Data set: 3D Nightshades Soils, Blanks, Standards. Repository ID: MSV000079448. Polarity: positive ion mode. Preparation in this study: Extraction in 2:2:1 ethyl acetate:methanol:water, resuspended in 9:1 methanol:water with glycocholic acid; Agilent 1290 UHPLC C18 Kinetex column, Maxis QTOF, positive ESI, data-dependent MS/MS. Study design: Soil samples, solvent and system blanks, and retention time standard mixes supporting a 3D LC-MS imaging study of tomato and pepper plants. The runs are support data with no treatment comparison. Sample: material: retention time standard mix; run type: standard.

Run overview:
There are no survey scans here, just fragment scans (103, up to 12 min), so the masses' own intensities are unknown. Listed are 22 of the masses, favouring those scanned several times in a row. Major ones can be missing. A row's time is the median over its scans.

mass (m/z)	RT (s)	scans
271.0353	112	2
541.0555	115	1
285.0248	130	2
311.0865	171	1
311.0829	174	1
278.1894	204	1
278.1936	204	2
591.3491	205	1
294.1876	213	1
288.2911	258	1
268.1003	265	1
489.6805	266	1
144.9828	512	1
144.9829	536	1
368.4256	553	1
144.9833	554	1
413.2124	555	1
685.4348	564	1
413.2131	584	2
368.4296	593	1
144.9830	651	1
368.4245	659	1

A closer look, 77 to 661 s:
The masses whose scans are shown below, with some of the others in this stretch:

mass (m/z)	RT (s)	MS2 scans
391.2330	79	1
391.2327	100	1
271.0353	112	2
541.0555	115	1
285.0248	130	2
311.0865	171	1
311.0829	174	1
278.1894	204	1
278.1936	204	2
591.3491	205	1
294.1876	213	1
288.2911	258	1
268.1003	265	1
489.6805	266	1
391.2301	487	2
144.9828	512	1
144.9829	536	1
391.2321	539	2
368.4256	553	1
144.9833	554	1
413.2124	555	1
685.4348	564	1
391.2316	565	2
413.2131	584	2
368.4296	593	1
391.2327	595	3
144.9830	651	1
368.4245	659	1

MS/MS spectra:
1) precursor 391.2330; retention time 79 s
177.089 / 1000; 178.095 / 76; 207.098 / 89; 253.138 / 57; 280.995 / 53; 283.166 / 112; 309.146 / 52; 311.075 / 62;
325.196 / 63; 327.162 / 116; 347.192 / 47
Likely formula C15H30N6O6 ([M+H]+, ion C15H31N6O6+). Likely class: Organonitrogen compounds.
Annotated peaks:
- 253.138 = C9H21N2O6+
- 325.196 = C14H25N6O3+
- 327.162 = C14H23N4O5+
- 347.192 = C14H27N4O6+

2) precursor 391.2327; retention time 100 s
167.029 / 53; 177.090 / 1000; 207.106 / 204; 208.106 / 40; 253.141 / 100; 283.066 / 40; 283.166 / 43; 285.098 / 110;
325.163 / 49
Likely formula C15H30N6O6 ([M+H]+, ion C15H31N6O6+). Likely class: Organonitrogen compounds.
Annotated peaks:
- 167.029 = C3H7N2O6+
- 177.090 = C11H13O2+
- 325.163 = C13H21N6O4+

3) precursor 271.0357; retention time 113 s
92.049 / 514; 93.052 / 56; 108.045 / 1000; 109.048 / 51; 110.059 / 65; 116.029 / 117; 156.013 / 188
[M+H]+ of C9H10N4O2S2; best candidate, uncertain: sulfamethizole, Cc1nnc(NS(=O)(=O)c2ccc(N)cc2)s1.
Annotated peaks:
- 92.049 = C6H6N+
- 108.045 = C6H6NO+
- 110.059 = C6H8NO+
Candidates for C9H10N4O2S2 [M+H]+, with the chance of each:
- sulfamethizole, Cc1nnc(NS(=O)(=O)c2ccc(N)cc2)s1, p=67%
- none of these, p=33%

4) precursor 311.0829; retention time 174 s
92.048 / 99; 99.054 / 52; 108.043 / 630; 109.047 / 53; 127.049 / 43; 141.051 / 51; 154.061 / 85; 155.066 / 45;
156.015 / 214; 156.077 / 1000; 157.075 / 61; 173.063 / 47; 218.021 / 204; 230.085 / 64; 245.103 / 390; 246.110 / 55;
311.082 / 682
[M+H]+ of C12H14N4O4S, probably Sulfadimethoxine, COc1cc(NS(=O)(=O)c2ccc(N)cc2)nc(OC)n1. Likely class: Benzene and substituted derivatives.
Annotated peaks:
- 92.048 = C6H6N+
- 99.054 = C4H7N2O+
- 127.049 = C5H7N2O2+
- 154.061 = C6H8N3O2+
- 156.077 = C6H10N3O2+
- 157.075 = C10H9N2+
- 173.063 = C8H13O2S+
- 245.103 = C12H13N4O2+
- 311.082 = C12H15N4O4S+ (precursor)
Candidates for C12H14N4O4S [M+H]+, with the chance of each:
- Sulfadimethoxine, COc1cc(NS(=O)(=O)c2ccc(N)cc2)nc(OC)n1, p=78%
- sulphamoprine, COc1cc(OC)nc(NS(=O)(=O)c2ccc(N)cc2)n1, p=9%
- Sulfadoxine, COc1ncnc(NS(=O)(=O)c2ccc(N)cc2)c1OC, p=5%
- none of these, p=8%

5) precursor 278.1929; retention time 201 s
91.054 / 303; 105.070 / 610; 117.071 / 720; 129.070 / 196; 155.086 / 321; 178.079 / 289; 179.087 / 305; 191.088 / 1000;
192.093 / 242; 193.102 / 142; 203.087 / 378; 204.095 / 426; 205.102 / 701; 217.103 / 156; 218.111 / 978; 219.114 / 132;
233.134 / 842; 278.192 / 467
Ion formula C20H24N+; adduct and structure open. Likely class: Dibenzocycloheptenes.
Annotated peaks:
- 91.054 = C7H7+
- 105.070 = C8H9+
- 117.071 = C9H9+
- 129.070 = C10H9+
- 155.086 = C12H11+
- 179.087 = C14H11+
- 193.102 = C15H13+
- 205.102 = C16H13+
- 233.134 = C18H17+
- 278.192 = C20H24N+ (precursor)

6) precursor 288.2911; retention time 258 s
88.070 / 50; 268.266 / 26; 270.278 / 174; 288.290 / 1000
Likely formula C17H37NO2 ([M+H]+, ion C17H38NO2+).
Annotated peaks:
- 270.278 = C17H36NO+
- 288.290 = C17H38NO2+ (precursor)

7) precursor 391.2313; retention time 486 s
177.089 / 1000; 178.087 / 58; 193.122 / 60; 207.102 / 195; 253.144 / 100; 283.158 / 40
[M+H]+ of C15H30N6O6, probably Hexa(methoxymethyl)melamine, COCN(COC)c1nc(N(COC)COC)nc(N(COC)COC)n1. Likely class: Organonitrogen compounds.
Annotated peaks:
- 178.087 = C10H12NO2+
- 283.158 = C9H23N4O6+
Candidates for C15H30N6O6 [M+H]+, with the chance of each:
- Hexa(methoxymethyl)melamine, COCN(COC)c1nc(N(COC)COC)nc(N(COC)COC)n1, p=89%
- none of these, p=11%

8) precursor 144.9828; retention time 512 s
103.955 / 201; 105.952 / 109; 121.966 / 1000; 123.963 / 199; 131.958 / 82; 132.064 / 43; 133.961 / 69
Reads as inorganic or metal-containing ion.

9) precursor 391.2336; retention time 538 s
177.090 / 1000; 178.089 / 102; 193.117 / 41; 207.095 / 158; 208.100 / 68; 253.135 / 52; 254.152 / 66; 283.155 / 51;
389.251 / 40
[M+H]+ of C15H30N6O6, probably Hexa(methoxymethyl)melamine, COCN(COC)c1nc(N(COC)COC)nc(N(COC)COC)n1. Likely class: Organonitrogen compounds.
Annotated peaks:
- 254.152 = C12H20N3O3+
Candidates for C15H30N6O6 [M+H]+, with the chance of each:
- Hexa(methoxymethyl)melamine, COCN(COC)c1nc(N(COC)COC)nc(N(COC)COC)n1, p=90%
- none of these, p=10%

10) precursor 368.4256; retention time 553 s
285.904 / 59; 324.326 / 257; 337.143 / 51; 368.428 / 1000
Tentative composition C25H54N+.

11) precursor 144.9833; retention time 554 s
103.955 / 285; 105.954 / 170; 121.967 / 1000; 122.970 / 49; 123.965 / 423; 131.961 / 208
Reads as inorganic or metal-containing ion.

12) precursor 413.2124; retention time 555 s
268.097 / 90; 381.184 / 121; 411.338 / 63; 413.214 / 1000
[M+Na]+ of C15H30N6O6, probably Hexa(methoxymethyl)melamine, COCN(COC)c1nc(N(COC)COC)nc(N(COC)COC)n1. A better scan would help confirm this.
Annotated peaks:
- 381.184 = C14H26N6NaO5+
- 413.214 = C15H30N6NaO6+ (precursor)
Candidates for C15H30N6O6 [M+Na]+, with the chance of each:
- Hexa(methoxymethyl)melamine, COCN(COC)c1nc(N(COC)COC)nc(N(COC)COC)n1, p=74%
- none of these, p=26%

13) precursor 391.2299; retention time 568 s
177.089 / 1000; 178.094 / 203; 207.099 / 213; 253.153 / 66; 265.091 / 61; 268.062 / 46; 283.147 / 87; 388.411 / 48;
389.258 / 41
[M+H]+ of C15H30N6O6, probably Hexa(methoxymethyl)melamine, COCN(COC)c1nc(N(COC)COC)nc(N(COC)COC)n1. Likely class: Organonitrogen compounds.
Annotated peaks:
- 265.091 = C6H13N6O6+
Candidates for C15H30N6O6 [M+H]+, with the chance of each:
- Hexa(methoxymethyl)melamine, COCN(COC)c1nc(N(COC)COC)nc(N(COC)COC)n1, p=89%
- none of these, p=11%

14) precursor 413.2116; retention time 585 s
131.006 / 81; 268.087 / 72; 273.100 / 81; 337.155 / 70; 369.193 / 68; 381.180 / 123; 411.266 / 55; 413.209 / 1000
Tentative composition C15H30N6NaO6+.

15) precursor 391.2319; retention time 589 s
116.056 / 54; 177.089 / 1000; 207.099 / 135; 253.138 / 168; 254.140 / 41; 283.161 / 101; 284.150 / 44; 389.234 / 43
Likely formula C15H30N6O6 ([M+H]+, ion C15H31N6O6+). Likely class: Organonitrogen compounds.
Annotated peaks:
- 253.138 = C9H21N2O6+

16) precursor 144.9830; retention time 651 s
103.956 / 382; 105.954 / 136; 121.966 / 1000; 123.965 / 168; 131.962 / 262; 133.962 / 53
Reads as inorganic or metal-containing ion. A better scan would help confirm this.

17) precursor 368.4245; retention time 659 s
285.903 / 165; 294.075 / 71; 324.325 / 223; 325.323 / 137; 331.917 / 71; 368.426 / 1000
Tentative composition C25H54N+.

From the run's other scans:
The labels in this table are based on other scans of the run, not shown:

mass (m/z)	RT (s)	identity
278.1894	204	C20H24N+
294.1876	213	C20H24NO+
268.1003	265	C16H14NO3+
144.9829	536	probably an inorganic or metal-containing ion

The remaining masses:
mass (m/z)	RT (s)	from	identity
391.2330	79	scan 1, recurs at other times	probably C15H30N6O6 [M+H]+ (perhaps background, or a peak's tail)
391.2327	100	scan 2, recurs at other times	probably C15H30N6O6 [M+H]+ (perhaps background, or a peak's tail)
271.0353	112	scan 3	tentatively sulfamethizole, C9H10N4O2S2 [M+H]+, often an added standard
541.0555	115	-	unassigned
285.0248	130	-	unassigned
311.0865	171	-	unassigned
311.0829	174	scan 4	likely Sulfadimethoxine, C12H14N4O4S [M+H]+, often an added standard
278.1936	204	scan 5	C20H24N+
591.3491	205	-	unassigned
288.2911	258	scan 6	probably C17H37NO2 [M+H]+
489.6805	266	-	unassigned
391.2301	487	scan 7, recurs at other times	likely Hexa(methoxymethyl)melamine, C15H30N6O6 [M+H]+, usually a lab contaminant (perhaps background, or a peak's tail)
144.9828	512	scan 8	probably an inorganic or metal-containing ion
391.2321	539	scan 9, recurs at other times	likely Hexa(methoxymethyl)melamine, C15H30N6O6 [M+H]+, usually a lab contaminant (perhaps background, or a peak's tail)
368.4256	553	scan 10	tentatively C25H54N+
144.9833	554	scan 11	probably an inorganic or metal-containing ion
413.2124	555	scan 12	likely Hexa(methoxymethyl)melamine, C15H30N6O6 [M+Na]+, usually a lab contaminant
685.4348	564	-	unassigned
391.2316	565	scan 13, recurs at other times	likely Hexa(methoxymethyl)melamine, C15H30N6O6 [M+H]+, usually a lab contaminant (perhaps background, or a peak's tail)
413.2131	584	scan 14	tentatively C15H30N6NaO6+
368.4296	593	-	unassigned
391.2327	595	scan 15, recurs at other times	probably C15H30N6O6 [M+H]+ (perhaps background, or a peak's tail)
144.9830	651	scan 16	probably an inorganic or metal-containing ion
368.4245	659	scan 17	tentatively C25H54N+